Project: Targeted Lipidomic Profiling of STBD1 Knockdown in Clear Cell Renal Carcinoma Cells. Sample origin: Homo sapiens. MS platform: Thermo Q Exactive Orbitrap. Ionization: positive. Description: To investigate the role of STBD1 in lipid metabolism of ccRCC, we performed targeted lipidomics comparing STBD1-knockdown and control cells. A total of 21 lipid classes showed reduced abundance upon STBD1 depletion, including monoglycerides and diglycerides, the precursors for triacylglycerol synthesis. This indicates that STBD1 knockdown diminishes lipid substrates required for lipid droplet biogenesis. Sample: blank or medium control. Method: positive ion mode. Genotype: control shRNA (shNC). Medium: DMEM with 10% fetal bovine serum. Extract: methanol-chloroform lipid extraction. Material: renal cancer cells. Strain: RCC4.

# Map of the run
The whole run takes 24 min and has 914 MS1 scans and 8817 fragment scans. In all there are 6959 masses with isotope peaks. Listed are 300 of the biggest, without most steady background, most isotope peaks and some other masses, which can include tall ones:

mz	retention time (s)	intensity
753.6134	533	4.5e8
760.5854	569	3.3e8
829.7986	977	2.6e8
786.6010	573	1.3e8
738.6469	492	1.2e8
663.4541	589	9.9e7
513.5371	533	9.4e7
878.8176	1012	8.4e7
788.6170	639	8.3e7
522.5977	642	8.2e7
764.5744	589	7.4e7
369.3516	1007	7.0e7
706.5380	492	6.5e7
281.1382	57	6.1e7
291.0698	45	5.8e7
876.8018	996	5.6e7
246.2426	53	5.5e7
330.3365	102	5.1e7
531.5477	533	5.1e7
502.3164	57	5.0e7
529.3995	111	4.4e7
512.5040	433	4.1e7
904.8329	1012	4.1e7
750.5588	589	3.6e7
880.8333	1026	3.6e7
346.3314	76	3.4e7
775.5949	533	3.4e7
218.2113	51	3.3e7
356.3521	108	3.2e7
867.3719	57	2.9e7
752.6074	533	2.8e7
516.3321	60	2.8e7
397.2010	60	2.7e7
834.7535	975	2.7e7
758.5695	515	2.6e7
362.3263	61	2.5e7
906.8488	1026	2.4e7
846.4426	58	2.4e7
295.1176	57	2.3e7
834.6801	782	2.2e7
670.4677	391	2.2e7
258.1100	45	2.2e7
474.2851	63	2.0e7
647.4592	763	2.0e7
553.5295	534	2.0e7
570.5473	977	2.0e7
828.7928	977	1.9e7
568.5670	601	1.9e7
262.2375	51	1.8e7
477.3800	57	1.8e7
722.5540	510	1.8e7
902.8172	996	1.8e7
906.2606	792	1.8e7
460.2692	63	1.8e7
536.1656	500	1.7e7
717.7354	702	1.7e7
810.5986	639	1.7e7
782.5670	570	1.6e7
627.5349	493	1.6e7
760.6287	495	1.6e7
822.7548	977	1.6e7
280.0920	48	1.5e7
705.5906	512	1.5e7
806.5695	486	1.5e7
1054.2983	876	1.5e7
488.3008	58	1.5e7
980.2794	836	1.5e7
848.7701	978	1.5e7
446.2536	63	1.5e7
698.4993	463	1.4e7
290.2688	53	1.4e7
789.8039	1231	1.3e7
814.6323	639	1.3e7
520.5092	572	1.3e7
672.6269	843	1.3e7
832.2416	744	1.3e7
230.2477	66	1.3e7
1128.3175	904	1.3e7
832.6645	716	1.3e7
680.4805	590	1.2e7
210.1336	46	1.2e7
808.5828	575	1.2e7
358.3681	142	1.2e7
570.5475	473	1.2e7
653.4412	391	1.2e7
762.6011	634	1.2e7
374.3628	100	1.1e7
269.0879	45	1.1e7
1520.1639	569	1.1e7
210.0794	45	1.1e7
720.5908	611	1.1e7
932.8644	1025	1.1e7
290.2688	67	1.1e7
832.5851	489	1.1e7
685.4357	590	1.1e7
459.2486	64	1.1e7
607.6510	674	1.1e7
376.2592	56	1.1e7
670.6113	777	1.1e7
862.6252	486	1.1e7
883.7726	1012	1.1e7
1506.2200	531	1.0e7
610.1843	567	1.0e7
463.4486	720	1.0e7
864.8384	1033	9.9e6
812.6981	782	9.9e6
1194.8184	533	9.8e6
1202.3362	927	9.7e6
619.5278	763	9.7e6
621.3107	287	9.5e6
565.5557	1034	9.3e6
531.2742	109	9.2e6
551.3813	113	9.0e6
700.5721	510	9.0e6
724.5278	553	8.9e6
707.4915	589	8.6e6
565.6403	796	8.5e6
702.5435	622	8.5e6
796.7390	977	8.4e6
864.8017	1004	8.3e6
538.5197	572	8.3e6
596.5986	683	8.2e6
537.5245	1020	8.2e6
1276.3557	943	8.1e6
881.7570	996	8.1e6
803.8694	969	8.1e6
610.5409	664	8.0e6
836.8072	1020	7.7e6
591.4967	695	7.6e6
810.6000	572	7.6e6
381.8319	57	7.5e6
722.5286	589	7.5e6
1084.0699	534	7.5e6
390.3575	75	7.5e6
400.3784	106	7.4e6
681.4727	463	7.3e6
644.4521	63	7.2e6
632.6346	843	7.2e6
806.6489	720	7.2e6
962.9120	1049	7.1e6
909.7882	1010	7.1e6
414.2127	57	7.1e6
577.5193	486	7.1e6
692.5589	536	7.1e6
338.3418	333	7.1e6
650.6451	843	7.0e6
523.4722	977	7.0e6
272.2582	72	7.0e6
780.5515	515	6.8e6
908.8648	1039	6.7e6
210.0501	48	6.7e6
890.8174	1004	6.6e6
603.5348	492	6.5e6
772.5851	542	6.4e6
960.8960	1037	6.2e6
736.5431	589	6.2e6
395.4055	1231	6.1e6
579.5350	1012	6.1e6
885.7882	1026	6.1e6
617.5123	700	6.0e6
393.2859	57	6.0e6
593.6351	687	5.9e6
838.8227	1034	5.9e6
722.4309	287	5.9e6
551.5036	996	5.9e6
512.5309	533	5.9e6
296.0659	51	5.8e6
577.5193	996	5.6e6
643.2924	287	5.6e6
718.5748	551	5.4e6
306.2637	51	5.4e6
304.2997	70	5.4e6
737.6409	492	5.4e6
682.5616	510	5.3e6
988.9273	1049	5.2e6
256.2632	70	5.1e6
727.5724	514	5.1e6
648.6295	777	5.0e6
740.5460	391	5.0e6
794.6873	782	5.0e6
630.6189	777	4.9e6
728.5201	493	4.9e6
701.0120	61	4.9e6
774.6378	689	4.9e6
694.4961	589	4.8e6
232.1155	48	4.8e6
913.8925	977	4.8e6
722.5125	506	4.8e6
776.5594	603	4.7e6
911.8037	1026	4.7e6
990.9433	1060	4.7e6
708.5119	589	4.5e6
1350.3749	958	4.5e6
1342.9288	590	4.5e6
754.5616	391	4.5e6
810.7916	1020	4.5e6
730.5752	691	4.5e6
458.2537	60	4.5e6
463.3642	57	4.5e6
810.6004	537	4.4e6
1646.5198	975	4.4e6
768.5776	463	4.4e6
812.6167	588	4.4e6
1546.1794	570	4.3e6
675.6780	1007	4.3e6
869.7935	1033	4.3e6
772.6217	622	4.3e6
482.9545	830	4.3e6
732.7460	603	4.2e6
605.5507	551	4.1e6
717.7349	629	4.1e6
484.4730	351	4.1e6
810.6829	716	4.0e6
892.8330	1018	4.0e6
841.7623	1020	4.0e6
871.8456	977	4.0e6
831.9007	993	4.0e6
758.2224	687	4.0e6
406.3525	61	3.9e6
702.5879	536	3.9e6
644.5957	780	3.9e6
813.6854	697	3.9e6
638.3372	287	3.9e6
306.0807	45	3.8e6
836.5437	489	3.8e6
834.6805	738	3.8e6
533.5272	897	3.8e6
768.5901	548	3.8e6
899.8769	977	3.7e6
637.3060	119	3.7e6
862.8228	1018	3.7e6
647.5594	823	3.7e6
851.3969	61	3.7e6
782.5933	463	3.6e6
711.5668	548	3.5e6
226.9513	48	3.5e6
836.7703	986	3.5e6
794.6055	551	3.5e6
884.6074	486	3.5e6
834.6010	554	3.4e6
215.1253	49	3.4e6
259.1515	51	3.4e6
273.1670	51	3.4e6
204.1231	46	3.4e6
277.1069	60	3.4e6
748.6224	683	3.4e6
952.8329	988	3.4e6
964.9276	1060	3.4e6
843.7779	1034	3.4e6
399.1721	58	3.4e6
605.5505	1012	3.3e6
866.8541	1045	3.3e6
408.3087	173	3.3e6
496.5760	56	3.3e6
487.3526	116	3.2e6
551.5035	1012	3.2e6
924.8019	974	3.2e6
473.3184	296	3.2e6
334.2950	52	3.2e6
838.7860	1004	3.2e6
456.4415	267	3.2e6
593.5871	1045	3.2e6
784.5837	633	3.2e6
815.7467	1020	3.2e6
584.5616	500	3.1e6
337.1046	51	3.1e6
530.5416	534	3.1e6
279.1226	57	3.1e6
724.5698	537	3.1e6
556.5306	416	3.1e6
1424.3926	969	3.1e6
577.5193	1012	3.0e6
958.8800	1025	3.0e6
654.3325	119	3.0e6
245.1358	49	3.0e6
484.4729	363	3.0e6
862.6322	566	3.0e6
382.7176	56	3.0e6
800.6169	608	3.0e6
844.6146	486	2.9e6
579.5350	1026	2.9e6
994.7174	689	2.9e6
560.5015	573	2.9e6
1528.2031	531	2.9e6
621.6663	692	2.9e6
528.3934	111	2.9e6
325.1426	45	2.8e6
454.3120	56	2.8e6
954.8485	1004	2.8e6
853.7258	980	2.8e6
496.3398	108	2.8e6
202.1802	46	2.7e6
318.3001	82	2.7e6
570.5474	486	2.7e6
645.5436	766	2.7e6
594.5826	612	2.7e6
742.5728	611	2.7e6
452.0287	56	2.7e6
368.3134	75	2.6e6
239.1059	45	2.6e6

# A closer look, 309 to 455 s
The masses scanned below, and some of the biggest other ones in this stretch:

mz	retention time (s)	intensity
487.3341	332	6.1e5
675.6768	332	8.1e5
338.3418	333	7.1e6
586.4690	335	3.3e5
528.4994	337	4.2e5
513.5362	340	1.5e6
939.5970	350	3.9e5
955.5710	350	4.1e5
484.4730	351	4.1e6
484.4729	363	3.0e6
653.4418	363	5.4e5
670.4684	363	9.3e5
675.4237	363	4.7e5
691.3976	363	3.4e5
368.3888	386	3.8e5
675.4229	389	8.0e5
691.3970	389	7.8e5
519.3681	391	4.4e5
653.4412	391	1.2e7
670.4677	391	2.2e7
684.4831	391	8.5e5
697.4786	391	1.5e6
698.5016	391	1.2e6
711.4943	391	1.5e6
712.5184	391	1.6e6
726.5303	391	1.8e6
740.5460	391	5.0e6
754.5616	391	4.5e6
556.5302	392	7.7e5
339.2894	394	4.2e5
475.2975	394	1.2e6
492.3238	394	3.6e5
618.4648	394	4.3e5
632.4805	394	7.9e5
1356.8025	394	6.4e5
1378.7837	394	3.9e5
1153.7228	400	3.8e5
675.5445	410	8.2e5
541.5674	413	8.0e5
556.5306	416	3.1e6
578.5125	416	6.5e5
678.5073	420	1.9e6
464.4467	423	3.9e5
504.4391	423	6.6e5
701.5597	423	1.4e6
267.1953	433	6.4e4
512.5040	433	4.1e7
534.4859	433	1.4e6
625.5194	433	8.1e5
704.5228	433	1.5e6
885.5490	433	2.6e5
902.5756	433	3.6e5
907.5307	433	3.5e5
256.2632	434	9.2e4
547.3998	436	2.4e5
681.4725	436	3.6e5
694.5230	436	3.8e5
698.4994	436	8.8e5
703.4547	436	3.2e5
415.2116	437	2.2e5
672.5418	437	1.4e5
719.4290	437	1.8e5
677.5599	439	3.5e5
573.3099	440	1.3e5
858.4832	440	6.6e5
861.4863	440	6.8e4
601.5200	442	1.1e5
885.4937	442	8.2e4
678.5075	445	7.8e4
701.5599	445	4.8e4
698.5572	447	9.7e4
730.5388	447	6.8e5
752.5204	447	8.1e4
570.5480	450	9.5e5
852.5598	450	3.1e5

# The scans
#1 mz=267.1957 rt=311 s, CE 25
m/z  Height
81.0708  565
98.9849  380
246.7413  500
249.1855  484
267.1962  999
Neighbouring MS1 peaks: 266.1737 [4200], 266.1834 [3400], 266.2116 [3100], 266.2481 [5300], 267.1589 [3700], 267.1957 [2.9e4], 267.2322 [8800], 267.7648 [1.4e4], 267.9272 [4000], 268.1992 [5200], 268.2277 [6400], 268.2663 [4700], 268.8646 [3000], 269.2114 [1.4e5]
Composition C16H27O3+; not identified further. (p = 0.92).
Candidates for C16H26O3 [M+H]+, with the chance of each:
  Malfilanol B, COC(=O)C1=CC2CC(C)(C)CCC(C)(O)C2CC1: 0.27
  Ilicic acid, methyl ester, C=C(C(=O)OC)C1CCC2(C)CCCC(C)(O)C2C1: 0.04
  none of these: 0.69
Fragment ions:
  81.0708 C6H9+
  249.1855 C16H25O2+
  267.1962 C16H27O3+ (precursor)

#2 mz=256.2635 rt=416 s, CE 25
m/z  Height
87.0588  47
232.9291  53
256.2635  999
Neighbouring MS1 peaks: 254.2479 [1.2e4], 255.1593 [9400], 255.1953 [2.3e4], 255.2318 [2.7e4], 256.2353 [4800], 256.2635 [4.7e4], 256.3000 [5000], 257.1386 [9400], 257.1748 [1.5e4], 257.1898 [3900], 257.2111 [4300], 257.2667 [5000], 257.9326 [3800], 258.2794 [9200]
Ion formula probably C16H34NO+. This ion alone may not settle the call.

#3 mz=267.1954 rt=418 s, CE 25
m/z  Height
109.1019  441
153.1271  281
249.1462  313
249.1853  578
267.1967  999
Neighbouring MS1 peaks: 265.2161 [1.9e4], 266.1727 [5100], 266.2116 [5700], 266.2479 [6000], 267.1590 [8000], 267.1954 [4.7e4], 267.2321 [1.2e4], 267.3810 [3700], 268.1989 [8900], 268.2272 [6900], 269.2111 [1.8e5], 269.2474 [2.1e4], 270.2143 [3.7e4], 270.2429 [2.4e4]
Ion formula probably C16H27O3+. (p = 0.83).
Fragment ions:
  109.1019 C8H13+
  249.1853 C16H25O2+
  267.1967 C16H27O3+ (precursor)

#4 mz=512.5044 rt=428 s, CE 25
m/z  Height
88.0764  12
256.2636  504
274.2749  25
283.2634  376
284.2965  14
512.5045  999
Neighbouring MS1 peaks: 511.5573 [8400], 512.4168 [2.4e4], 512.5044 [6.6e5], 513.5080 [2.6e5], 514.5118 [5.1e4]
Composition C32H66NO3+; not identified further.

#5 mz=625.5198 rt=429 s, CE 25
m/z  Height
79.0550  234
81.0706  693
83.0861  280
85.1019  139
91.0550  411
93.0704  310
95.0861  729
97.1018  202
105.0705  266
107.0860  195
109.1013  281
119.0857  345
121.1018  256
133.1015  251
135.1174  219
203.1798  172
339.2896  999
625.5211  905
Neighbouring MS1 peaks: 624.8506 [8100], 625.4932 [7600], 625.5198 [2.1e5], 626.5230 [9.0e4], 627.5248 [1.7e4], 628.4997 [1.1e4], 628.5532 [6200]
Composition C41H69O4+; not identified further. (p = 0.98). Likely class: Glycerolipids.
Fragment ions:
  79.0550 C6H7+
  81.0706 C6H9+
  83.0861 C6H11+
  85.1019 C6H13+
  91.0550 C7H7+
  93.0704 C7H9+
  95.0861 C7H11+
  97.1018 C7H13+
  105.0705 C8H9+
  107.0860 C8H11+
  109.1013 C8H13+
  119.0857 C9H11+
  121.1018 C9H13+
  133.1015 C10H13+
  135.1174 C10H15+
  203.1798 C15H23+
  625.5211 C41H69O4+ (precursor)

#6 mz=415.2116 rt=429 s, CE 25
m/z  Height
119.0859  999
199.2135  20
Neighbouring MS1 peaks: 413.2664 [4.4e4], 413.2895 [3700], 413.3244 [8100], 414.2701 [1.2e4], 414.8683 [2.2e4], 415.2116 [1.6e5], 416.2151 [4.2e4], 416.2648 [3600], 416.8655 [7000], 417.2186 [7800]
Ion formula probably C24H31O6+. (p = 0.86).
Candidates for C24H32O7 [M+H-H2O]+, with the chance of each:
  Schizandrin, COc1cc2c(c(OC)c1OC)-c1c(cc(OC)c(OC)c1OC)CC(C)(O)C(C)C2: 0.30
  none of these: 0.70
Fragment ions:
  119.0859 C9H11+

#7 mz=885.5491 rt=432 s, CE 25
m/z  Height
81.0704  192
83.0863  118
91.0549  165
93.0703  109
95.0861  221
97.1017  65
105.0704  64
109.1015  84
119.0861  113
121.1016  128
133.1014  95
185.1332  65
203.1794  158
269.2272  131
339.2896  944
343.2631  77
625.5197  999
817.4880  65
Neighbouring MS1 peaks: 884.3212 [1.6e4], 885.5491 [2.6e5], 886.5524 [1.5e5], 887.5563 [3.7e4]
C47H82O13P+; most likely C47H81O13P as [M+H]+. No structure assigned. (p = 0.96). Likely class: Glycerophospholipids.
Fragment ions:
  81.0704 C6H9+
  83.0863 C6H11+
  91.0549 C7H7+
  93.0703 C7H9+
  95.0861 C7H11+
  97.1017 C7H13+
  105.0704 C8H9+
  109.1015 C8H13+
  119.0861 C9H11+
  121.1016 C9H13+
  133.1014 C10H13+
  185.1332 C14H17+
  269.2272 C20H29+
  625.5197 C34H74O7P+
  817.4880 C42H74O13P+

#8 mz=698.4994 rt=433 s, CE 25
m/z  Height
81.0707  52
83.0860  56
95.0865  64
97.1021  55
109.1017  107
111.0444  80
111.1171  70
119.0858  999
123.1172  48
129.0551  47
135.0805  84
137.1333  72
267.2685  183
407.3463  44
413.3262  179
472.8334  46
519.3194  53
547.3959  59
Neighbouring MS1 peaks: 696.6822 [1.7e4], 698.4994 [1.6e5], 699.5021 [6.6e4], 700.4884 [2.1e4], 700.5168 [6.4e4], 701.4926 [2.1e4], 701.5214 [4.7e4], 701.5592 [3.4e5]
Tentatively CCCCCCCCCCCCCCCCCC(=O)OCC(O)C1OC(c2ccc(C)c(C)c2)OC2COC(c3ccc(C)c(C)c3)OC21 or a related isomer (C42H64O7, [M+NH4]+). (p = 0.56).
Fragment ions:
  81.0707 C6H9+
  83.0860 C6H11+
  95.0865 C7H11+
  97.1021 C7H13+
  109.1017 C8H13+
  111.0444 C6H7O2+
  111.1171 C8H15+
  119.0858 C9H11+
  123.1172 C9H15+
  129.0551 C6H9O3+
  135.0805 C9H11O+
  137.1333 C10H17+

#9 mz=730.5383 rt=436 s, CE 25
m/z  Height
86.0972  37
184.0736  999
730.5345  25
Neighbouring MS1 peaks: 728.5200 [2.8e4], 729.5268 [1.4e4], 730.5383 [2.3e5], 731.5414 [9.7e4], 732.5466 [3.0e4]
C40H77NO8P+; most likely C40H76NO8P as [M+H]+. No structure assigned. (p = 0.88). Likely class: Glycerophospholipids.
Fragment ions:
  184.0736 C5H15NO4P+
  730.5345 C40H77NO8P+ (precursor)

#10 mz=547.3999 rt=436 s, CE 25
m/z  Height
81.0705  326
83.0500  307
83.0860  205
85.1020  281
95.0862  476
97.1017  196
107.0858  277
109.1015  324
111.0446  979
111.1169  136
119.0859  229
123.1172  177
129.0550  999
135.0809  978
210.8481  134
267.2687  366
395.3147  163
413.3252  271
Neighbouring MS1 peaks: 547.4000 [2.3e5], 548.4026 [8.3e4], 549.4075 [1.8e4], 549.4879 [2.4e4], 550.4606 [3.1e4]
Composition C33H55O6+; not identified further. (p = 0.94).
Fragment ions:
  81.0705 C6H9+
  83.0500 C5H7O+
  83.0860 C6H11+
  85.1020 C6H13+
  95.0862 C7H11+
  97.1017 C7H13+
  107.0858 C8H11+
  109.1015 C8H13+
  111.0446 C6H7O2+
  111.1169 C8H15+
  119.0859 C9H11+
  123.1172 C9H15+
  129.0550 C6H9O3+
  135.0809 C9H11O+
  267.2687 C18H35O+

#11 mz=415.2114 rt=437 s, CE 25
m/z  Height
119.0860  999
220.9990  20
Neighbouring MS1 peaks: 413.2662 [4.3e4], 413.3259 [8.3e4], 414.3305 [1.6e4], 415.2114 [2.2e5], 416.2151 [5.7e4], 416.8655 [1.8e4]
Ion formula probably C24H31O6+. (p = 0.52).
Fragment ions:
  119.0860 C9H11+

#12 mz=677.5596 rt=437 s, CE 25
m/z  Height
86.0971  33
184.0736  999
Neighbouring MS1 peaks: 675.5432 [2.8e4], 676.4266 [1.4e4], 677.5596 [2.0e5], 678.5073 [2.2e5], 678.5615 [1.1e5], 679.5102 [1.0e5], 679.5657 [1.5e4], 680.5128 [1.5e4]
C37H78N2O6P+; most likely C37H77N2O6P as [M+H]+. No structure assigned. (p = 0.93). Likely class: Sphingolipids.
Fragment ions:
  184.0736 C5H15NO4P+

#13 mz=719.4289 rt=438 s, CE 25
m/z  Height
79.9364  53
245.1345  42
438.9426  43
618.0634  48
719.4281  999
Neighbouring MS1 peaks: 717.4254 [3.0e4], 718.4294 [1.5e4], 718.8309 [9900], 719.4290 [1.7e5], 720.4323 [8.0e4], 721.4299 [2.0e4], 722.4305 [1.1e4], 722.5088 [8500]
Appears at about the same time as scan 8, and together they fit one molecule, C42H64O7, as [M+NH4]+ there and [M+K]+ here. So this ion is probably C42H64KO7+.

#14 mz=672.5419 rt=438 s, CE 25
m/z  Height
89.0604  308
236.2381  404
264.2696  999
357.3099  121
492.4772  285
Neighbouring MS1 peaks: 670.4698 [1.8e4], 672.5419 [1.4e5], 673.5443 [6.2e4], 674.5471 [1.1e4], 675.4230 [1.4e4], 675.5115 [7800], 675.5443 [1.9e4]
Lipid: HexCer 32:1;O2 (C38H73NO8, [M+H]+). Sum composition; the individual chains are not resolved.
Fragment ions:
  236.2381 C16H30N+
  264.2696 C18H34N+

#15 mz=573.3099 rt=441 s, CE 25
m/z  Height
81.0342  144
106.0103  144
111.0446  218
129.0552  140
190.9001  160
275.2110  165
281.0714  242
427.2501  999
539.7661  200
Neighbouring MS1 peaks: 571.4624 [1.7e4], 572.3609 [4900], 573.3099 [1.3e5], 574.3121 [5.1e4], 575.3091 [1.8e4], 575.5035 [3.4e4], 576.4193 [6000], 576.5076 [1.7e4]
Low-mass fragments fit 129.0552 C6H9O3+, 111.0446 C6H7O2+, 81.0342 C5H5O+. No confident formula. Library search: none.

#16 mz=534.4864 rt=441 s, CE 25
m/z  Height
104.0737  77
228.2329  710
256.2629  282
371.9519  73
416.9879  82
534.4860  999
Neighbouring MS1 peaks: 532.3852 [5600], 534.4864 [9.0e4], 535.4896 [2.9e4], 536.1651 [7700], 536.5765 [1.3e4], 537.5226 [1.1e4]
Composition C32H65NNaO3+; not identified further. This ion alone may not settle the call. (p = 0.91).
Fragment ions:
  228.2329 C14H30NO+
  534.4860 C32H65NNaO3+ (precursor)

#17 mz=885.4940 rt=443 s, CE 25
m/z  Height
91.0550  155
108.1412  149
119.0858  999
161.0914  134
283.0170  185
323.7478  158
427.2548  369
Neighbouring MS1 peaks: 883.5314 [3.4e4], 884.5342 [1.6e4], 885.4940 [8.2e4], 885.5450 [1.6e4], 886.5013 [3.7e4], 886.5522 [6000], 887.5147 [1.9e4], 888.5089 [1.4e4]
Low-mass fragments fit 119.0858 C9H11+, 91.0550 C7H7+. Commonly read as 91.0550 (benzyl or tropylium), though other structures fit. No confident formula. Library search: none.

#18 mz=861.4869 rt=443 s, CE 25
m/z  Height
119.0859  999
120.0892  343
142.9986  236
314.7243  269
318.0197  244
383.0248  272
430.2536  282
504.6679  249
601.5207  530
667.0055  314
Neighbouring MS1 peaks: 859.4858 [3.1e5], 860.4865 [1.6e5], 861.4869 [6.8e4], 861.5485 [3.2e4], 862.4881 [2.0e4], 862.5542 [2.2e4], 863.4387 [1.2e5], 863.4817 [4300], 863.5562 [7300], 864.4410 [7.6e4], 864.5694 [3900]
Low-mass fragments fit 142.9986 C5H3O5+, 119.0859 C9H11+. No confident formula. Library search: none.

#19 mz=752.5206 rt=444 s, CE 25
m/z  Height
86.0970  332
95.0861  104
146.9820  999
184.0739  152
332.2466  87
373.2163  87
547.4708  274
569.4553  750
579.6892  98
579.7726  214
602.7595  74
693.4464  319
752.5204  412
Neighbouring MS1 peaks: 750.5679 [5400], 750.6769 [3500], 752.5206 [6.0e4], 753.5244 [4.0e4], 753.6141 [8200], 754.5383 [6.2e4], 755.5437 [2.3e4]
C40H76NNaO8P+; most likely C40H76NO8P as [M+Na]+. No structure assigned. (p = 0.95).
Fragment ions:
  86.0970 C5H12N+
  95.0861 C7H11+
  146.9820 C2H5NaO4P+
  547.4708 C33H64NaO4+
  752.5204 C40H76NNaO8P+ (precursor)

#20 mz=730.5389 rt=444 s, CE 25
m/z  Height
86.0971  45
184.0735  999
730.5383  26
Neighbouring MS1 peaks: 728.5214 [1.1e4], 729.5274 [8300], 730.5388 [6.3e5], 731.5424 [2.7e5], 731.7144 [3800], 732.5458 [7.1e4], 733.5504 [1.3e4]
Composition C40H77NO8P+; not identified further. (p = 1.00). Likely class: Glycerophospholipids.
Fragment ions:
  86.0971 C5H12N+
  184.0735 C5H15NO4P+
  730.5383 C40H77NO8P+ (precursor)

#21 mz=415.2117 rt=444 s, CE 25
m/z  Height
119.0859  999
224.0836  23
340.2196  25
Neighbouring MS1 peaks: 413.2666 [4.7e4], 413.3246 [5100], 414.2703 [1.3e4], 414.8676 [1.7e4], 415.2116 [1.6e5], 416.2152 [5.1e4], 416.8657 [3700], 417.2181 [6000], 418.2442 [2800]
Composition C24H31O6+; not identified further. (p = 0.92).
Fragment ions:
  119.0859 C9H11+

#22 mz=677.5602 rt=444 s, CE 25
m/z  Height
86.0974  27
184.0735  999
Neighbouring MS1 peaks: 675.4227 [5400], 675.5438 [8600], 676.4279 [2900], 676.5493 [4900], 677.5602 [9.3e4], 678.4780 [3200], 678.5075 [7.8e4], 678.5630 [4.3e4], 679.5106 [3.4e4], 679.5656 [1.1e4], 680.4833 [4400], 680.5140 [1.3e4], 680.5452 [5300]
Level 3: SM 32:0;O2 | C37H77N2O6P | [M+H]+. Sum composition; the individual chains are not resolved.
Fragment ions:
  184.0735 C5H15NO4P+

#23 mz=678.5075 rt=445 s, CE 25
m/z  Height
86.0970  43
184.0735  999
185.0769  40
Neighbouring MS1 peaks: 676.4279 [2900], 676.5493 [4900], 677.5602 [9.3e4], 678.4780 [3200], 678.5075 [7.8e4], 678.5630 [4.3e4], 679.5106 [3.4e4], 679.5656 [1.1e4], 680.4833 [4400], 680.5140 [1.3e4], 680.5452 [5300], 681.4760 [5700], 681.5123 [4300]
C36H73NO8P+; most likely C36H72NO8P as [M+H]+. No structure assigned. (p = 1.00). Likely class: Glycerophospholipids.
Fragment ions:
  86.0970 C5H12N+
  184.0735 C5H15NO4P+

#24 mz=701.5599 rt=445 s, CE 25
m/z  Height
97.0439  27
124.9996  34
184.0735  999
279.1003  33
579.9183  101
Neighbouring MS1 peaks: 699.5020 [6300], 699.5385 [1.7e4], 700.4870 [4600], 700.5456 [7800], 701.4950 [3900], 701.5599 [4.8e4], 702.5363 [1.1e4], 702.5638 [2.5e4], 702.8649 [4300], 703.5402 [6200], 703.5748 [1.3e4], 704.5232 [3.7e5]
sphingomyelin; SM 34:2;O2; C39H77N2O6P; [M+H]+. Only the total of carbons and double bonds is known.
Fragment ions:
  184.0735 C5H15NO4P+

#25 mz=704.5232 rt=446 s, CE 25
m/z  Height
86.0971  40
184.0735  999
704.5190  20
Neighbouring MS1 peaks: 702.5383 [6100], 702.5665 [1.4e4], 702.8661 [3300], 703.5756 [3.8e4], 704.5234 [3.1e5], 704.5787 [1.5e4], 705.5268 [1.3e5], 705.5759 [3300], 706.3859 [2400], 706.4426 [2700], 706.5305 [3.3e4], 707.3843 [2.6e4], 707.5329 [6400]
Lipid PC 30:1 (C38H74NO8P, [M+H]+); chains and positions are not fixed. (p = 0.99).
Fragment ions:
  86.0971 C5H12N+
  184.0735 C5H15NO4P+
  704.5190 C38H75NO8P+ (precursor)

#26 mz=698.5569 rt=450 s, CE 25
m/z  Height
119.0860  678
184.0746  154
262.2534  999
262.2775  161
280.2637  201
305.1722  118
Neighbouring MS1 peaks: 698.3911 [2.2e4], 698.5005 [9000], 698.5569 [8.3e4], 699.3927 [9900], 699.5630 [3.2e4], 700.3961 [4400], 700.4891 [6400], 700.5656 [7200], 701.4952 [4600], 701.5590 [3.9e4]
C40H76NO8+; most likely C40H75NO8 as [M+H]+. No structure assigned. (p = 0.97).
Fragment ions:
  119.0860 C9H11+
  262.2534 C18H32N+

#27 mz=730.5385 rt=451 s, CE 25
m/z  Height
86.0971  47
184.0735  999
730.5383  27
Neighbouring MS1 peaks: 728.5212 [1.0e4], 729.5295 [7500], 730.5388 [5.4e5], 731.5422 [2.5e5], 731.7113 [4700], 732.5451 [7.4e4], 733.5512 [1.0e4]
Composition C40H77NO8P+; not identified further. (p = 1.00). Likely class: Glycerophospholipids.
Fragment ions:
  86.0971 C5H12N+
  184.0735 C5H15NO4P+
  730.5383 C40H77NO8P+ (precursor)

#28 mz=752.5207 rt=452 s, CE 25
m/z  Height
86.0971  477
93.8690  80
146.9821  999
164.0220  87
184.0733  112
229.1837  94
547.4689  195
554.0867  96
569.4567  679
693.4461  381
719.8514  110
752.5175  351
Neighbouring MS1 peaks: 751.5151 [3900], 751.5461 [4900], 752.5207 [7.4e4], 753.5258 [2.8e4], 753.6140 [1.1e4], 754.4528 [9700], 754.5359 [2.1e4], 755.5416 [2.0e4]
C40H76NNaO8P+; most likely C40H76NO8P as [M+Na]+. No structure assigned. (p = 0.94).
Fragment ions:
  86.0971 C5H12N+
  146.9821 C2H5NaO4P+
  752.5175 C40H76NNaO8P+ (precursor)

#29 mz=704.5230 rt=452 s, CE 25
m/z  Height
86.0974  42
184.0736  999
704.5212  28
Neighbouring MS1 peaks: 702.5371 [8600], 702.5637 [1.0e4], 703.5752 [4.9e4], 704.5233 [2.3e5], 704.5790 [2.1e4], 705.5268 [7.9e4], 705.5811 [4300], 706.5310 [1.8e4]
Lipid PC 30:1 (C38H74NO8P, [M+H]+); chains and positions are not fixed. (p = 0.99).
Fragment ions:
  86.0974 C5H12N+
  184.0736 C5H15NO4P+
  704.5212 C38H75NO8P+ (precursor)

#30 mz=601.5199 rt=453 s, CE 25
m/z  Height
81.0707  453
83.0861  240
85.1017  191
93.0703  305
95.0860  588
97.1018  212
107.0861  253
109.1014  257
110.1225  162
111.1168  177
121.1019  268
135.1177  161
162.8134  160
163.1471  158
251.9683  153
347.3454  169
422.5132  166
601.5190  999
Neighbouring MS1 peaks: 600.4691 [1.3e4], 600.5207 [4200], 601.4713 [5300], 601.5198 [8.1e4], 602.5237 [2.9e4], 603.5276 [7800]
C39H69O4+; most likely C39H70O5 as [M+H-H2O]+. No structure assigned. (p = 0.87). Likely class: Glycerolipids.
Fragment ions:
  81.0707 C6H9+
  83.0861 C6H11+
  85.1017 C6H13+
  93.0703 C7H9+
  95.0860 C7H11+
  97.1018 C7H13+
  107.0861 C8H11+
  109.1014 C8H13+
  111.1168 C8H15+
  121.1019 C9H13+
  135.1177 C10H15+
  601.5190 C39H69O4+ (precursor)

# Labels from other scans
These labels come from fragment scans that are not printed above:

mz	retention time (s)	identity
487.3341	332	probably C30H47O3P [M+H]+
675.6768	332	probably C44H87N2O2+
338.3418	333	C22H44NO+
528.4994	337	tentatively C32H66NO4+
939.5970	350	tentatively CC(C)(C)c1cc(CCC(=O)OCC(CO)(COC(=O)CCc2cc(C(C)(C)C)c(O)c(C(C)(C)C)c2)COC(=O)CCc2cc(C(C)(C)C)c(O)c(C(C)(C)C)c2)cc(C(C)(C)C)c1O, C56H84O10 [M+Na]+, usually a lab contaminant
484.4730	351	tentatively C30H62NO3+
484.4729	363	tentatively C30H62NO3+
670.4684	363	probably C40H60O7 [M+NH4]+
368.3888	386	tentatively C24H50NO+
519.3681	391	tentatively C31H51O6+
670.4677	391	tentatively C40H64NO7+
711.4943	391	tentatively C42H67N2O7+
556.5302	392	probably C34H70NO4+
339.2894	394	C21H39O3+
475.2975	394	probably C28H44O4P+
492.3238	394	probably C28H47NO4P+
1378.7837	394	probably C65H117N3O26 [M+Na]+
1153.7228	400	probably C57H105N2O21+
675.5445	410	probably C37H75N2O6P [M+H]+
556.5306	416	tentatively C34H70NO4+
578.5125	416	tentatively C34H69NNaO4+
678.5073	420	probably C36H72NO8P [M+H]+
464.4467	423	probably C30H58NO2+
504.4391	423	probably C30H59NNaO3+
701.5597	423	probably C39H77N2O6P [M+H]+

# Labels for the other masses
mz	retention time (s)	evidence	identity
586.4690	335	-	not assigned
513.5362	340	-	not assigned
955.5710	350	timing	probably [M+K]+ of the molecule that gives 939.5970 (C56H84O10), usually a lab contaminant
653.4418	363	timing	probably [M+H]+ of the molecule that gives 670.4684 (C40H60O7)
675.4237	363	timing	probably [M+Na]+ of the molecule that gives 670.4684 (C40H60O7)
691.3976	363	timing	probably [M+K]+ of the molecule that gives 670.4684 (C40H60O7)
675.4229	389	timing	probably [M+Na]+ of the molecule that gives 670.4677 (tentatively C40H60O7)
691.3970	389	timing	probably [M+K]+ of the molecule that gives 670.4677 (tentatively C40H60O7)
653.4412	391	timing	probably [M+H]+ of the molecule that gives 670.4677 (tentatively C40H60O7)
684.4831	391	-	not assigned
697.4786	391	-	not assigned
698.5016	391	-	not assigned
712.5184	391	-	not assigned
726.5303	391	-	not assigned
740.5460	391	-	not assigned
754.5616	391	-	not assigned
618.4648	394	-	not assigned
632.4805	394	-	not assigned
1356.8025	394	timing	probably [M+H]+ of the molecule that gives 1378.7837 (C65H117N3O26)
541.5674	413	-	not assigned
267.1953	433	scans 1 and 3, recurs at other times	C16H27O3+ (perhaps background, or a peak's tail)
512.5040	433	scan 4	probably C32H66NO3+
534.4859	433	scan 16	probably C32H65NNaO3+
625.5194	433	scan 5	C41H69O4+
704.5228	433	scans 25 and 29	PC 30:1, C38H74NO8P [M+H]+
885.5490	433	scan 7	probably C47H81O13P [M+H]+
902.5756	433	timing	probably [M+NH4]+ of the molecule that gives 885.5490 (C47H81O13P)
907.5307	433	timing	probably [M+Na]+ of the molecule that gives 885.5490 (C47H81O13P)
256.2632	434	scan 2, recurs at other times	tentatively C16H34NO+ (perhaps background, or a peak's tail)
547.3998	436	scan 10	C33H55O6+
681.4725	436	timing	probably [M+H]+ of the molecule that gives 698.4994 (C42H64O7)
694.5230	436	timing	probably [M+Na]+ of the molecule that gives 672.5418 (HexCer 32:1;O2)
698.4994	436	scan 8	tentatively CCCCCCCCCCCCCCCCCC(=O)OCC(O)C1OC(c2ccc(C)c(C)c2)OC2COC(c3ccc(C)c(C)c3)OC21 or an isomer, C42H64O7 [M+NH4]+
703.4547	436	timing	probably [M+Na]+ of the molecule that gives 698.4994 (C42H64O7)
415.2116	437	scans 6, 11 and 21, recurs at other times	tentatively C24H31O6+ (perhaps background, or a peak's tail)
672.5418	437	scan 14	HexCer 32:1;O2, C38H73NO8 [M+H]+
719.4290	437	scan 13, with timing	probably [M+K]+ of the molecule that gives 698.4994 (C42H64O7)
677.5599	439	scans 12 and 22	SM 32:0;O2, C37H77N2O6P [M+H]+
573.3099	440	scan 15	not assigned
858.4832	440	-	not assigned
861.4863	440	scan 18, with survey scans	probably an isotope peak of 858.4832
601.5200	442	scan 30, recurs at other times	probably C39H70O5 [M+H-H2O]+ (perhaps background, or a peak's tail)
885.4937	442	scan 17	not assigned
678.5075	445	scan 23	probably C36H72NO8P [M+H]+
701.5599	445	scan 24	SM 34:2;O2, C39H77N2O6P [M+H]+
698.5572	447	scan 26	probably C40H75NO8 [M+H]+
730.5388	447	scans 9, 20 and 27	probably C40H76NO8P [M+H]+
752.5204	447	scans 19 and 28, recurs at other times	probably C40H76NO8P [M+Na]+ (perhaps background, or a peak's tail)
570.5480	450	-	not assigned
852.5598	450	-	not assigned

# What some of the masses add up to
- At 350 s, 2 masses probably come from one molecule, tentatively CC(C)(C)c1cc(CCC(=O)OCC(CO)(COC(=O)CCc2cc(C(C)(C)C)c(O)c(C(C)(C)C)c2)COC(=O)CCc2cc(C(C)(C)C)c(O)c(C(C)(C)C)c2)cc(C(C)(C)C)c1O (C56H84O10), usually a lab contaminant: 939.5970 [M+Na]+ and 955.5710 [M+K]+.
- At 363 s, 4 masses probably come from one molecule, C40H60O7: 670.4684 [M+NH4]+, 653.4418 [M+H]+, 675.4237 [M+Na]+ and 691.3976 [M+K]+.
- At 391 s, 4 masses probably come from one molecule, C40H60O7: 670.4677 [M+NH4]+, 653.4412 [M+H]+, 675.4229 [M+Na]+ and 691.3970 [M+K]+.
- At 394 s, 2 masses probably come from one molecule, C65H117N3O26: 1378.7837 [M+Na]+ and 1356.8025 [M+H]+.
- At 433 s, 3 masses probably come from one molecule, C47H81O13P: 885.5490 [M+H]+, 907.5307 [M+Na]+ and 902.5756 [M+NH4]+.
- At 436 s, 4 masses probably come from one molecule, tentatively CCCCCCCCCCCCCCCCCC(=O)OCC(O)C1OC(c2ccc(C)c(C)c2)OC2COC(c3ccc(C)c(C)c3)OC21 or an isomer (C42H64O7): 698.4994 [M+NH4]+, 681.4725 [M+H]+, 703.4547 [M+Na]+ and 719.4290 [M+K]+.
- At 437 s, 2 masses probably come from one molecule, HexCer 32:1;O2 (C38H73NO8): 672.5418 [M+H]+ and 694.5230 [M+Na]+.